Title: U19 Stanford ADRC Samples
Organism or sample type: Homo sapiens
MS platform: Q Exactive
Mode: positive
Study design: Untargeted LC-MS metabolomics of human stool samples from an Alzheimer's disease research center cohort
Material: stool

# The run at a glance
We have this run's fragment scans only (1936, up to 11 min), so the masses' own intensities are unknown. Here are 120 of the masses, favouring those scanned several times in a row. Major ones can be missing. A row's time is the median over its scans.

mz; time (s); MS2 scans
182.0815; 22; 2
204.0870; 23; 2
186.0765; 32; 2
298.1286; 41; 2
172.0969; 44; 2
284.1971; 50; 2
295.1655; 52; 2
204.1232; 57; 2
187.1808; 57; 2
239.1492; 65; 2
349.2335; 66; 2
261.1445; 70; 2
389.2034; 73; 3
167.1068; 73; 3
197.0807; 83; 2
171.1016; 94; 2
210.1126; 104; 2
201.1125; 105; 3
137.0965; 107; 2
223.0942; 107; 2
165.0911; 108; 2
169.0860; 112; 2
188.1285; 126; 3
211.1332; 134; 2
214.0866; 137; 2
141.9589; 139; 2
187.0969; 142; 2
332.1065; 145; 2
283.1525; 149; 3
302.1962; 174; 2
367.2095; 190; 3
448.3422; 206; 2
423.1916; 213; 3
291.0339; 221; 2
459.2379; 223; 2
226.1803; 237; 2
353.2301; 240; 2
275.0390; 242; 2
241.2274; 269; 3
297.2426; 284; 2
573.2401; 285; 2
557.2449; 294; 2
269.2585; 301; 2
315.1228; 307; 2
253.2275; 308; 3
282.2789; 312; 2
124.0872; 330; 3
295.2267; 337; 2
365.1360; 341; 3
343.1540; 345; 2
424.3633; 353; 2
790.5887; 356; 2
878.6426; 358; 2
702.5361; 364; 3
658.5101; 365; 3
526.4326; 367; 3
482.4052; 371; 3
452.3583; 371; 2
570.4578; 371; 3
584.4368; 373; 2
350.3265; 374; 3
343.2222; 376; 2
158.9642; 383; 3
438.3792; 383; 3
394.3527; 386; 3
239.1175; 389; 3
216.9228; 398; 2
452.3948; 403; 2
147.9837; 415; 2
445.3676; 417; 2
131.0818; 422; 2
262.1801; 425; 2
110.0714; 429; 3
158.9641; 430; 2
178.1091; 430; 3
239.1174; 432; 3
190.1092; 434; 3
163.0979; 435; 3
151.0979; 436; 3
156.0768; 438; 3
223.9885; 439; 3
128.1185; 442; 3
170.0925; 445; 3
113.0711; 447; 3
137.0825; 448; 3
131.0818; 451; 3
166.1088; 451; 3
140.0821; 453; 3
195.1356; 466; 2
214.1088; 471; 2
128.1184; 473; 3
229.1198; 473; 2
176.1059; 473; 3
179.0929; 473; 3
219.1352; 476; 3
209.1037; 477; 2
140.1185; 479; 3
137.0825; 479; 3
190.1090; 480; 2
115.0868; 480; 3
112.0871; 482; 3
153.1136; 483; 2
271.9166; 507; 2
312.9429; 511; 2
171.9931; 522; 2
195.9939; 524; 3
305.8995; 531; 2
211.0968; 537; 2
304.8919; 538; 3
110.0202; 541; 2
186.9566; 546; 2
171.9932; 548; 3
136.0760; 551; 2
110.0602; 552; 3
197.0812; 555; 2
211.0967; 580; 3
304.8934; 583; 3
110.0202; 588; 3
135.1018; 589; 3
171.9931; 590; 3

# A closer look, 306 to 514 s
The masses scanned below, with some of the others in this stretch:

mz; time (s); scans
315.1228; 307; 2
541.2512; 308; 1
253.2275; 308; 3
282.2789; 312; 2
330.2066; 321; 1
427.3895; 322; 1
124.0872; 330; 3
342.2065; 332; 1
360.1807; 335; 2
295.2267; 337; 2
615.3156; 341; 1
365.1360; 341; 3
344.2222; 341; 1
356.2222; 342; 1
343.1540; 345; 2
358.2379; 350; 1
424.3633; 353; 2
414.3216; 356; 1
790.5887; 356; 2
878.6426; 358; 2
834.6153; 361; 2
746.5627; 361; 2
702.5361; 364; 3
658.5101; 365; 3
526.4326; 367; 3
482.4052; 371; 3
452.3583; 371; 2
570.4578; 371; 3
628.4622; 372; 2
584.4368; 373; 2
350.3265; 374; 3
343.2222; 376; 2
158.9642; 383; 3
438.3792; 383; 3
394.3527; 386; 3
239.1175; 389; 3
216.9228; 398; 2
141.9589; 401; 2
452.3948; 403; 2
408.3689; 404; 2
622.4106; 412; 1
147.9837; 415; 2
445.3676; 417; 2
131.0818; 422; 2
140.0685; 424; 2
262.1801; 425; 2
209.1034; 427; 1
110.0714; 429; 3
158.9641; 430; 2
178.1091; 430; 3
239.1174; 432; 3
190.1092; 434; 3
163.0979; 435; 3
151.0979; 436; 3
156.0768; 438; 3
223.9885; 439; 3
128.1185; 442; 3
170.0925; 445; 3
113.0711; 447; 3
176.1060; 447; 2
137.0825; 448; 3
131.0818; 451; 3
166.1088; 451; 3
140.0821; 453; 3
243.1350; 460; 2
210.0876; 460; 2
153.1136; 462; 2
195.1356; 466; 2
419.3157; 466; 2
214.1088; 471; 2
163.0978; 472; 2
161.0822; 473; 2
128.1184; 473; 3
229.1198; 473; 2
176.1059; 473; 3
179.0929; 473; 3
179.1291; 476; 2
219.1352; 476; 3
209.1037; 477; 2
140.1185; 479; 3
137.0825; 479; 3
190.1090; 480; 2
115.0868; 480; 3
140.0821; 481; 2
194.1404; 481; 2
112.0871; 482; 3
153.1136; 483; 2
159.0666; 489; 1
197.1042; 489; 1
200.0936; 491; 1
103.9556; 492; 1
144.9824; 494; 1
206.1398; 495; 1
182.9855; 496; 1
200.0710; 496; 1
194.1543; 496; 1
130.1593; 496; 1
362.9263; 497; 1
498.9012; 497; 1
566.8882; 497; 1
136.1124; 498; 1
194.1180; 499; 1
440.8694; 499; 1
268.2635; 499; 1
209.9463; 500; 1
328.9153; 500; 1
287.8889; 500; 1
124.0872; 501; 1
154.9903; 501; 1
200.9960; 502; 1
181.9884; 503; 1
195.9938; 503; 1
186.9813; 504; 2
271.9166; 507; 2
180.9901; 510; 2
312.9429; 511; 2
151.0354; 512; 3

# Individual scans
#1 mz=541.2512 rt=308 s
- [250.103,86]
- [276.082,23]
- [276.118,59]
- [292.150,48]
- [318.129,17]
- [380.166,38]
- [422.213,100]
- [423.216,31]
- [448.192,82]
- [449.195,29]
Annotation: Composition C33H34FN2O4+; not identified further. (p = 1.00).
Peak assignments: 292.150 C20H19FN+; 276.118 C19H15FN+; 250.103 C17H13FN+

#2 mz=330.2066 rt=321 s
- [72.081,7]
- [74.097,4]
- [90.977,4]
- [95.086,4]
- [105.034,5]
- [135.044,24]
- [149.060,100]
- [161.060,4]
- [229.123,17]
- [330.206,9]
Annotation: Composition C20H28NO3+; not identified further. (p = 1.00). Class: Benzodioxoles.
Peak assignments: 330.206 precursor; 229.123 C15H17O2+ (loss of C5H11NO); 161.060 C10H9O2+ (loss of C10H19NO); 149.060 C9H9O2+ (loss of C11H19NO); 135.044 C8H7O2+ (loss of C12H21NO); 105.034 C7H5O+; 95.086 C7H11+; 74.097 C4H12N+; 72.081 C4H10N+

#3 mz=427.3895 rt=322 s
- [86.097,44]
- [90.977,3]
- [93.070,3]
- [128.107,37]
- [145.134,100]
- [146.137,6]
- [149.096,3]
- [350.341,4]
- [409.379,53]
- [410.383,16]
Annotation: Ion C25H51N2O3+, likely [M+H]+ of C25H50N2O3; structure open. (p = 0.99).
Chance of each structure for C25H50N2O3 [M+H]+: 13% CCCCCCC(O)CCCCCCCCCCC(=O)NCCCCCNC(C)=O (in silico); 87% other
Peak assignments: 409.379 C25H49N2O2+ (loss of H2O); 145.134 C7H17N2O+; 128.107 C7H14NO+; 86.097 C5H12N+

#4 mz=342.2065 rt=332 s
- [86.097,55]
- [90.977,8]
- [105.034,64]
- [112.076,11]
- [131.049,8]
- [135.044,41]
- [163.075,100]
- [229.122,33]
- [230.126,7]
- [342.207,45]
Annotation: Composition C21H28NO3+; not identified further. (p = 1.00). Class: Benzodioxoles.
Peak assignments: 342.207 precursor; 229.122 C15H17O2+ (loss of C6H11NO); 163.075 C10H11O2+ (loss of C11H17NO); 135.044 C8H7O2+; 131.049 C9H7O+; 112.076 C6H10NO+; 105.034 C7H5O+; 86.097 C5H12N+

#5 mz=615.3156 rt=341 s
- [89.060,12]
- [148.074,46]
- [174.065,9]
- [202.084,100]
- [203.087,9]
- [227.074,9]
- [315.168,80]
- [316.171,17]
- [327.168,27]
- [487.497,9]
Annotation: Ion C33H44N4NaO6+, likely [M+Na]+ of C33H44N4O6; structure open. (p = 0.94).
Chance of each structure for C33H44N4O6 [M+Na]+: 14% C=CC1=C(C)C(Cc2[nH]c(CC3=C(CCC(=O)O)C(C)C(=CC4NC(=O)C(C)C4CC)N3)c(CCC(=O)O)c2C)NC1=O; 86% other
Peak assignments: 327.168 C17H24N2NaO3+; 315.168 C16H24N2NaO3+; 202.084 C10H13NNaO2+; 148.074 C7H11NNaO+

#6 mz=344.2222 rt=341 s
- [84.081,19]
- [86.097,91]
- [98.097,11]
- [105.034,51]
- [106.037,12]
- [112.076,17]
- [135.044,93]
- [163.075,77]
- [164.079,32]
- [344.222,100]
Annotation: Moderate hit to Piperolein B, O=C(CCCCCCC=Cc1ccc2c(c1)OCO2)N1CCCCC1; C21H29NO3 as [M+H]+. The formula is firmer than the structure. Class: Organoheterocyclic compounds > Benzodioxoles.
Peak assignments: 344.222 precursor; 163.075 C10H11O2+ (loss of C11H19NO); 135.044 C8H7O2+; 112.076 C6H10NO+; 98.097 C6H12N+; 86.097 C5H12N+; 84.081 C5H10N+

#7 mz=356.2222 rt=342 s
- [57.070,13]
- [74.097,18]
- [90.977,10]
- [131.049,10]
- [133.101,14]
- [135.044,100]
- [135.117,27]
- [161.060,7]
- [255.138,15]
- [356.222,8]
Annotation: Composition C22H30NO3+; not identified further. (p = 1.00).
Peak assignments: 356.222 precursor; 255.138 C17H19O2+ (loss of C5H11NO); 161.060 C10H9O2+ (loss of C12H21NO); 135.117 C10H15+; 135.044 C8H7O2+; 133.101 C10H13+; 131.049 C9H7O+; 74.097 C4H12N+; 57.070 C4H9+

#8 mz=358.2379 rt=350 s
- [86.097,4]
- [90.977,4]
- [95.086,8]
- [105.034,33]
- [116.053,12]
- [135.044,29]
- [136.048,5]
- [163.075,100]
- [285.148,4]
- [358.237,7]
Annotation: Composition C22H32NO3+; not identified further. (p = 1.00). Class: Benzodioxoles.
Peak assignments: 358.237 precursor; 163.075 C10H11O2+ (loss of C12H21NO); 135.044 C8H7O2+; 105.034 C7H5O+; 95.086 C7H11+

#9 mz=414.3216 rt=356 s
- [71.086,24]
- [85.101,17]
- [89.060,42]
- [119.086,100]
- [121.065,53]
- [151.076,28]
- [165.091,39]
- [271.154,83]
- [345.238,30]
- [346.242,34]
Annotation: Composition C23H44NO5+; not identified further. (p = 0.99).
Peak assignments: 271.154 C14H23O5+ (loss of C9H21N); 165.091 C10H13O2+; 151.076 C9H11O2+; 121.065 C8H9O+; 119.086 C9H11+; 85.101 C6H13+; 71.086 C5H11+

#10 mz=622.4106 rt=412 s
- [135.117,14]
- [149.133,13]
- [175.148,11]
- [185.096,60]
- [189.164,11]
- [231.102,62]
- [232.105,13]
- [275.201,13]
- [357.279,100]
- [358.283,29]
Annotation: Ion C38H56NO6+, likely [M+NH4]+ of C38H52O6; structure open. (p = 0.91).
Chance of each structure for C38H52O6 [M+NH4]+: 9% COc1ccc2cc(C(C)C(=O)OC3CCC4(C)C(C3)CC(O)C3C4CCC4(C)C(C(C)CCC(=O)O)CCC34)ccc2c1 (in silico); 3% COc1ccc2cc(C(C)C(=O)OC3CCC4(C)C(CCC5C4CC(O)C4(C)C(C(C)CCC(=O)O)CCC54)C3)ccc2c1 (in silico); 88% other
Peak assignments: 357.279 C24H37O2+; 275.201 C18H27O2+; 231.102 C14H15O3+; 189.164 C14H21+; 185.096 C13H13O+; 175.148 C13H19+; 149.133 C11H17+; 135.117 C10H15+

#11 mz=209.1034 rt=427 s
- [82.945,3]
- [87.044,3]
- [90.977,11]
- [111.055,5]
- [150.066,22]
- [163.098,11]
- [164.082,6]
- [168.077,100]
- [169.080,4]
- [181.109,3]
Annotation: Composition C9H13N4O2+; not identified further. (p = 0.94).
Peak assignments: 168.077 C7H10N3O2+ (loss of C2H3N); 164.082 C8H10N3O+ (loss of CH3NO); 163.098 C8H11N4+ (loss of CH2O2); 150.066 C7H8N3O+ (loss of C2H5NO); 111.055 C5H7N2O+ (loss of C4H6N2O)

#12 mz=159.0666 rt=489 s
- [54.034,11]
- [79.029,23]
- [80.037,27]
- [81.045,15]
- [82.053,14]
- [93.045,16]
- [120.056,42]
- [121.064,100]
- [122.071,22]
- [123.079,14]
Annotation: Tentative composition C8H7N4+. The call may need more than this one scan.

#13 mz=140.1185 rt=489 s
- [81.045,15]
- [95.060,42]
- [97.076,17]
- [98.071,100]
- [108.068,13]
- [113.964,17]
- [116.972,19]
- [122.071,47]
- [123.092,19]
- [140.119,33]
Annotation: Ion C7H14N3+, likely [M+H]+ of C7H13N3; structure open. (p = 0.87).
Peak assignments: 140.119 precursor; 123.092 C7H11N2+ (loss of NH3); 108.068 C6H8N2+•; 98.071 C4H8N3+ (loss of C3H6); 97.076 C5H9N2+ (loss of C2H5N); 95.060 C5H7N2+ (loss of C2H7N); 81.045 C4H5N2+ (loss of C3H9N)

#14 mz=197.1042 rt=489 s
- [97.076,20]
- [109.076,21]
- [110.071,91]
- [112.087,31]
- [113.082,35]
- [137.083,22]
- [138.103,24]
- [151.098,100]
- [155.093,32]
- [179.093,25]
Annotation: Tentative composition C8H13N4O2+. (p = 0.88).
Peak assignments: 179.093 C8H11N4O+ (loss of H2O); 155.093 C6H11N4O+ (loss of C2H2O); 151.098 C7H11N4+ (loss of CH2O2); 138.103 C7H12N3+ (loss of CHNO2); 137.083 C6H9N4+ (loss of C2H4O2); 113.082 C4H9N4+ (loss of C4H4O2); 112.087 C5H10N3+ (loss of C3H3NO2); 110.071 C5H8N3+ (loss of C3H5NO2); 109.076 C6H9N2+ (loss of C2H4N2O2); 97.076 C5H9N2+ (loss of C3H4N2O2)

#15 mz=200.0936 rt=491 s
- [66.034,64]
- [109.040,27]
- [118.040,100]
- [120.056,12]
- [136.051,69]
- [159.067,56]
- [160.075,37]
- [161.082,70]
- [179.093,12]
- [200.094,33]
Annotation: Tentative composition C10H10N5+. The call may need more than this one scan. (p = 0.84).
Peak assignments: 200.094 precursor; 161.082 C8H9N4+ (loss of C2HN); 160.075 C8H8N4+•; 159.067 C8H7N4+ (loss of C2H3N); 120.056 C6H6N3+ (loss of C4H4N2); 118.040 C6H4N3+ (loss of C4H6N2); 66.034 C4H4N+ (loss of C6H6N4)

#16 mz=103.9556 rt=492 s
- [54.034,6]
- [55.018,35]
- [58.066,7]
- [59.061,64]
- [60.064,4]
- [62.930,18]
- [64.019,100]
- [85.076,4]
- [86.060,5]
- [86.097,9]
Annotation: Formula: undetermined. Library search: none.

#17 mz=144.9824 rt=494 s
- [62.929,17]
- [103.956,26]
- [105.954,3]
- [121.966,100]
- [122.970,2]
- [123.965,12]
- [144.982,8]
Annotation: Reads as inorganic or metal-containing ion. (p = 0.80)

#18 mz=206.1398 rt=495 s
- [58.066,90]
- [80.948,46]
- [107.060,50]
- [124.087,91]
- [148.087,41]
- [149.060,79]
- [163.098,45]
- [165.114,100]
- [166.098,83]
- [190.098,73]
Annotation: Tentative composition C10H16N5+. (p = 0.78).
Peak assignments: 165.114 C8H13N4+ (loss of C2H3N); 163.098 C8H11N4+ (loss of C2H5N); 148.087 C8H10N3+ (loss of C2H6N2); 124.087 C6H10N3+ (loss of C4H6N2); 107.060 C6H7N2+ (loss of C4H9N3); 58.066 C3H8N+ (loss of C7H8N4)

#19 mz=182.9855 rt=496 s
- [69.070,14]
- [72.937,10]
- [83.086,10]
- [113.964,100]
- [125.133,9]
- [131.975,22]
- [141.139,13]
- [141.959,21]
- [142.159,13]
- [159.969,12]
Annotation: Reads as inorganic or metal-containing ion. (p = 0.80)

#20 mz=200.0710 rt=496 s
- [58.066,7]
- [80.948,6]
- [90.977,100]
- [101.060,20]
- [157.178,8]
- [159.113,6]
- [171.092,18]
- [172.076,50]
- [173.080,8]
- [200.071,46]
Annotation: Tentative composition C12H10NO2+. The call may need more than this one scan.

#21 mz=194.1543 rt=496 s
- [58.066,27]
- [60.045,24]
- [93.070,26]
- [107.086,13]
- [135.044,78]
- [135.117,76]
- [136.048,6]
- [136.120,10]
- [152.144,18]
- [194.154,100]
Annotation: Ion C12H20NO+, likely [M+H]+ of C12H19NO; structure open. (p = 0.85).
Chance of each structure for C12H19NO [M+H]+: 6% N-(1-adamantyl)acetamide, CC(=O)NC12CC3CC(CC(C3)C1)C2; 4% N-(4,7,7-trimethyl-3-bicyclo[4.1.0]hept-4-enyl)acetamide, CC(=O)NC1CC2C(C=C1C)C2(C)C; 90% other
Peak assignments: 194.154 precursor; 152.144 C10H18N+ (loss of C2H2O); 135.117 C10H15+ (loss of C2H5NO); 107.086 C8H11+ (loss of C4H9NO); 93.070 C7H9+ (loss of C5H11NO); 60.045 C2H6NO+ (loss of C10H14); 58.066 C3H8N+ (loss of C9H12O)

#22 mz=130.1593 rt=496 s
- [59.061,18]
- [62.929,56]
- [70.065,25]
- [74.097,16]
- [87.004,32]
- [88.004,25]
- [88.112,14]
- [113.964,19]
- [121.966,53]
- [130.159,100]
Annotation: Tentative composition C8H20N+. Some main peaks are unassigned, so the spectrum may be mixed.

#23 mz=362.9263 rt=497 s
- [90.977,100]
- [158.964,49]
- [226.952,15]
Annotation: Reads as salt cluster ion. (p = 0.94)

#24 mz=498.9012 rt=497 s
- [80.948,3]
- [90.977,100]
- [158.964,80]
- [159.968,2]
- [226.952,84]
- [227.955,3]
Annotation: Reads as salt cluster ion. (p = 0.96)

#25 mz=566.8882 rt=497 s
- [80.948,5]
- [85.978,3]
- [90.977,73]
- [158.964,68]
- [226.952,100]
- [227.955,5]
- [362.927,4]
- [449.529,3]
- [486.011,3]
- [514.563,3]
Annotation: Reads as salt cluster ion. (p = 0.80)

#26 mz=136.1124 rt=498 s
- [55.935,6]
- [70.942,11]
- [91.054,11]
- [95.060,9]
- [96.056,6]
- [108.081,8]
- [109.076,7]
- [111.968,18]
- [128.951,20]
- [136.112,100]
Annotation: Tentative composition C9H14N+.

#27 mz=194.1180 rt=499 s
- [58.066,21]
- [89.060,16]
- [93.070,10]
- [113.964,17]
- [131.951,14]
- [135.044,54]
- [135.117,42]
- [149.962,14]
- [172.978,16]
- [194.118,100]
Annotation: Tentative composition C11H16NO2+. (p = 0.80).
Peak assignments: 194.118 precursor; 135.117 C10H15+ (loss of CHNO2); 135.044 C8H7O2+ (loss of C3H9N); 93.070 C7H9+ (loss of C4H7NO2); 58.066 C3H8N+ (loss of C8H8O2)

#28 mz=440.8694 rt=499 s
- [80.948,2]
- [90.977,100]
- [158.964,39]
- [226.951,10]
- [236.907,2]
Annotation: Reads as inorganic or metal-containing ion. (p = 0.80)

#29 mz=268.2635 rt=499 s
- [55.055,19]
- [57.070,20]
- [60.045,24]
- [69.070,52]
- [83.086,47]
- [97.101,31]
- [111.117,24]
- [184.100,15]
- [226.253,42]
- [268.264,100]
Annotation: Tentative composition C17H34NO+. (p = 0.88).
Peak assignments: 268.264 precursor; 226.253 C15H32N+ (loss of C2H2O); 111.117 C8H15+ (loss of C9H19NO); 97.101 C7H13+ (loss of C10H21NO); 83.086 C6H11+ (loss of C11H23NO); 69.070 C5H9+ (loss of C12H25NO); 60.045 C2H6NO+; 57.070 C4H9+; 55.055 C4H7+

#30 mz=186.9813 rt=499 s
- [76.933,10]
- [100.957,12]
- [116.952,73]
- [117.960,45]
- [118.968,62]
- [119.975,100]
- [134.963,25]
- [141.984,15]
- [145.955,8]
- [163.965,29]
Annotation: Reads as inorganic or metal-containing ion. (p = 0.80)

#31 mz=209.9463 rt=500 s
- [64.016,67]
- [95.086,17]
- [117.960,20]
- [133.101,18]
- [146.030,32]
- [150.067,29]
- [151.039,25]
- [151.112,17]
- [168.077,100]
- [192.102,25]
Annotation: Formula: undetermined. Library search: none.

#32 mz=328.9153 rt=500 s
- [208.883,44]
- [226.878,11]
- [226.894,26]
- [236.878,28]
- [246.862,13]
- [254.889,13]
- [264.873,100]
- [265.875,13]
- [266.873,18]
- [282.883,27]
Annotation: Reads as inorganic or metal-containing ion. (p = 0.80)

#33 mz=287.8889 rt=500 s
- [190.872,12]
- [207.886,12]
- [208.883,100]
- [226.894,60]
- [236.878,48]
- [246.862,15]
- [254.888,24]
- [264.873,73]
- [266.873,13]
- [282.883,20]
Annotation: Reads as inorganic or metal-containing ion. (p = 0.80)

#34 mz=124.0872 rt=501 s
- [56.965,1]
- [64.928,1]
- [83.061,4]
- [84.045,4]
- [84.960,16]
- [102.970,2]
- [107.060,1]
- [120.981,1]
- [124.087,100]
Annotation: Composition C6H10N3+; not identified further. This scan alone may not settle the call.

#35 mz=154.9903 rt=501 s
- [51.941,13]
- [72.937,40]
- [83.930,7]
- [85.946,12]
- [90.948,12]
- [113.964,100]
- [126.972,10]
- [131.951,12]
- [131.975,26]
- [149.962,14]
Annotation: Reads as inorganic or metal-containing ion. (p = 0.80)

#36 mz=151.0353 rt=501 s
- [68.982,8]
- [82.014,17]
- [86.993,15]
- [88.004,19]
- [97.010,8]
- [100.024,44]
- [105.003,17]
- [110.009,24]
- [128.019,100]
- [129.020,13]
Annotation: Probably not a sample metabolite as such: magnesium adduct ion, MgC5H7N2O2+. (p = 0.79)

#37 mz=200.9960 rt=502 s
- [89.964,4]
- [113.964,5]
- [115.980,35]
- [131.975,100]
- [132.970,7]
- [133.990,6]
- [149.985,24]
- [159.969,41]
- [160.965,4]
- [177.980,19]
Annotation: Reads as inorganic or metal-containing ion. (p = 0.80)

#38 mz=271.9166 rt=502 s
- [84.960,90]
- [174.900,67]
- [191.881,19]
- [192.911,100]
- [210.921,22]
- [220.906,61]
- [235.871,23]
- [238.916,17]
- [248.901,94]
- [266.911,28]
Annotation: Reads as inorganic or metal-containing ion. (p = 0.80)

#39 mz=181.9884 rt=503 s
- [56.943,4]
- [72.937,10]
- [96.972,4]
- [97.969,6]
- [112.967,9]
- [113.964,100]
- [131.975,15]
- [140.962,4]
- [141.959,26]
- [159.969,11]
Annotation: Reads as inorganic or metal-containing ion. (p = 0.80)

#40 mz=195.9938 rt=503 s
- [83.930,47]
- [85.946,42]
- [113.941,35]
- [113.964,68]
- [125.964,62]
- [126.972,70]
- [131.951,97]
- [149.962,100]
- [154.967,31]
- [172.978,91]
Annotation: Reads as inorganic or metal-containing ion. (p = 0.80)

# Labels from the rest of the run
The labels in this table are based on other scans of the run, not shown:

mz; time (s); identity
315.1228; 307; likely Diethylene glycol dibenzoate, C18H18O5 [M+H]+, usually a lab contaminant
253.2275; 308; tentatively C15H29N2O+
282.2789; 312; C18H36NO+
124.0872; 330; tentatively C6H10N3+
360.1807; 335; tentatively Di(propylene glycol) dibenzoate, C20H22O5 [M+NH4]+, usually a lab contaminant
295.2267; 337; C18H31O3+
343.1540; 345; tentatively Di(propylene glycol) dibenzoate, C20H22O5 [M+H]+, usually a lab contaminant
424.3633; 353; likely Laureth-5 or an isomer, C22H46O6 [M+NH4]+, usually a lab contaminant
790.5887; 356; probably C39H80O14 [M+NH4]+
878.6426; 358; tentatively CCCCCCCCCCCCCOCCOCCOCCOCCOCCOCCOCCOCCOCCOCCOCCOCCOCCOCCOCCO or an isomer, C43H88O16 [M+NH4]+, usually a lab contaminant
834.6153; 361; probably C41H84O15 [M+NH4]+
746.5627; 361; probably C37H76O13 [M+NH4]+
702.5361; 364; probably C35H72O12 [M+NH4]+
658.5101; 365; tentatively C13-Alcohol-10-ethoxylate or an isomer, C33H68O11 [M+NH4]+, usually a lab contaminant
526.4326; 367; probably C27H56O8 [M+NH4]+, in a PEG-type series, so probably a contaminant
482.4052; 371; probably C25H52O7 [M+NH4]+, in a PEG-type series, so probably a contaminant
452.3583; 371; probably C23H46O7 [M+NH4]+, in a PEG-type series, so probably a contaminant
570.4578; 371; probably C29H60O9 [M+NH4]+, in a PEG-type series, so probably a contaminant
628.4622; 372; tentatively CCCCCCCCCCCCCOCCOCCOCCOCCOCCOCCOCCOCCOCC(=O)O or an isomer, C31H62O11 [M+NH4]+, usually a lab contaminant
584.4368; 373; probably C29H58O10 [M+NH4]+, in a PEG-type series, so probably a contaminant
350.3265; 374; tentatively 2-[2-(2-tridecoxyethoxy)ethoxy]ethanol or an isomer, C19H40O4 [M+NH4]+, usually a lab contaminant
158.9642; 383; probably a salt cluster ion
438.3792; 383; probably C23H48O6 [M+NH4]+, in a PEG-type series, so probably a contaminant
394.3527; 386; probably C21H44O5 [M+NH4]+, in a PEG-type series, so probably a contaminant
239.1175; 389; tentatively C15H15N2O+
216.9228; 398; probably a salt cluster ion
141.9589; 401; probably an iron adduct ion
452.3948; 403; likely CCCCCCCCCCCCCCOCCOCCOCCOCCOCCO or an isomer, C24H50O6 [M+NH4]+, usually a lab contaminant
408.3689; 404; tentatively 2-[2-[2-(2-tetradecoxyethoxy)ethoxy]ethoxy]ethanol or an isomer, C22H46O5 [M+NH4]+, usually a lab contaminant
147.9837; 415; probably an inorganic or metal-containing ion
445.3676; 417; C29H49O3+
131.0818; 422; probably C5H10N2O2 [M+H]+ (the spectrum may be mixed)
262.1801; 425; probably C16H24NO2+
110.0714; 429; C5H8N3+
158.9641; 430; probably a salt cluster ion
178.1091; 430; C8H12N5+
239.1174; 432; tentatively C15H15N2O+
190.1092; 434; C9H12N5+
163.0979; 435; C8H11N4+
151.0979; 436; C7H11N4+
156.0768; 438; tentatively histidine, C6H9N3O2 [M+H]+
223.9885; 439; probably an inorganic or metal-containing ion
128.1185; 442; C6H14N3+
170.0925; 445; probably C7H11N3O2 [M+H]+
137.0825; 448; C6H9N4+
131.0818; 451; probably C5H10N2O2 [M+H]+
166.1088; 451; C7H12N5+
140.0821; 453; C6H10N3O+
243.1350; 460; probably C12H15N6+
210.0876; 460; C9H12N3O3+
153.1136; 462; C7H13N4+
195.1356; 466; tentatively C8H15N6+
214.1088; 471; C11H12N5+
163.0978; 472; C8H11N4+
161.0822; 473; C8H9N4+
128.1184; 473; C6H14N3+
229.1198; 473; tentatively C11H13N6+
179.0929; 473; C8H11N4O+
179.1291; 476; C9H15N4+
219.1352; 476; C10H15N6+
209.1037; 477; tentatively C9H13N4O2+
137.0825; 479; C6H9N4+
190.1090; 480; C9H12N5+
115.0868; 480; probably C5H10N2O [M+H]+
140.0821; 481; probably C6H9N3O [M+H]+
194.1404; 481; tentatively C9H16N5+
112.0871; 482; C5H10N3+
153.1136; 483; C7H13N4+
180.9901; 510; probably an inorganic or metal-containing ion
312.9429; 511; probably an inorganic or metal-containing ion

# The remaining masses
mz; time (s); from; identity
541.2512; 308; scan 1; C33H34FN2O4+
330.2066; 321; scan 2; C20H28NO3+
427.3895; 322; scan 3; probably C25H50N2O3 [M+H]+
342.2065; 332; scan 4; C21H28NO3+
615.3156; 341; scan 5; probably C33H44N4O6 [M+Na]+
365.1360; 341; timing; probably [M+Na]+ of the molecule that gives 343.1540 (tentatively Di(propylene glycol) dibenzoate), usually a lab contaminant
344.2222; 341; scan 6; tentatively Piperolein B or an isomer, C21H29NO3 [M+H]+
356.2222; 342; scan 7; C22H30NO3+
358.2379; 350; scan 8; C22H32NO3+
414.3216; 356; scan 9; C23H44NO5+
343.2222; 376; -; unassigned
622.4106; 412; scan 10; probably C38H52O6 [M+NH4]+
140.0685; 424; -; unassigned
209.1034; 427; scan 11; C9H13N4O2+
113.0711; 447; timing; probably [M+H-H2O]+ of the molecule that gives 131.0818 (C5H10N2O2)
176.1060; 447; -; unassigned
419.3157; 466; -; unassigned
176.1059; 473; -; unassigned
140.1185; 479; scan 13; probably C7H13N3 [M+H]+
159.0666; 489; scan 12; tentatively C8H7N4+
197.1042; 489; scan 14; tentatively C8H13N4O2+
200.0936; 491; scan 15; tentatively C10H10N5+
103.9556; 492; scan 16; unassigned
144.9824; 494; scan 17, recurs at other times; probably an inorganic or metal-containing ion (perhaps background, or a peak's tail)
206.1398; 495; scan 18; tentatively C10H16N5+
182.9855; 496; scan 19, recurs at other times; probably an inorganic or metal-containing ion (perhaps background, or a peak's tail)
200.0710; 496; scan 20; tentatively C12H10NO2+
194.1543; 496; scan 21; probably C12H19NO [M+H]+
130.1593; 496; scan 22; tentatively C8H20N+ (the spectrum may be mixed)
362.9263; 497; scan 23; probably a salt cluster ion
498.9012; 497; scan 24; probably a salt cluster ion
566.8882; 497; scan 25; probably a salt cluster ion
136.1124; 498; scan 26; tentatively C9H14N+
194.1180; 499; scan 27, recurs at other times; tentatively C11H16NO2+ (perhaps background, or a peak's tail)
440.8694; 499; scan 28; probably an inorganic or metal-containing ion
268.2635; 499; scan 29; tentatively C17H34NO+
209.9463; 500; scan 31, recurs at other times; unassigned (perhaps background, or a peak's tail)
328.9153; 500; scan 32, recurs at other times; probably an inorganic or metal-containing ion (perhaps background, or a peak's tail)
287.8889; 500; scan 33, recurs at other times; probably an inorganic or metal-containing ion (perhaps background, or a peak's tail)
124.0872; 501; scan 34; probably C6H10N3+
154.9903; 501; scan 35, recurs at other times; probably an inorganic or metal-containing ion (perhaps background, or a peak's tail)
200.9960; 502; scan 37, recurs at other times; probably an inorganic or metal-containing ion (perhaps background, or a peak's tail)
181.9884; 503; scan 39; probably an inorganic or metal-containing ion
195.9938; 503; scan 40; probably an inorganic or metal-containing ion
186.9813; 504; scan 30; probably an inorganic or metal-containing ion
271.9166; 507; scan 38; probably an inorganic or metal-containing ion
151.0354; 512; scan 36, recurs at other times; probably a magnesium adduct ion (perhaps background, or a peak's tail)

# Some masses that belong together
- At 345 s, 2 masses probably come from one molecule, tentatively Di(propylene glycol) dibenzoate (C20H22O5), usually a lab contaminant: 343.1540 [M+H]+ and 365.1360 [M+Na]+.
- At 451 s, 2 masses probably come from one molecule, C5H10N2O2: 131.0818 [M+H]+ and 113.0711 [M+H-H2O]+.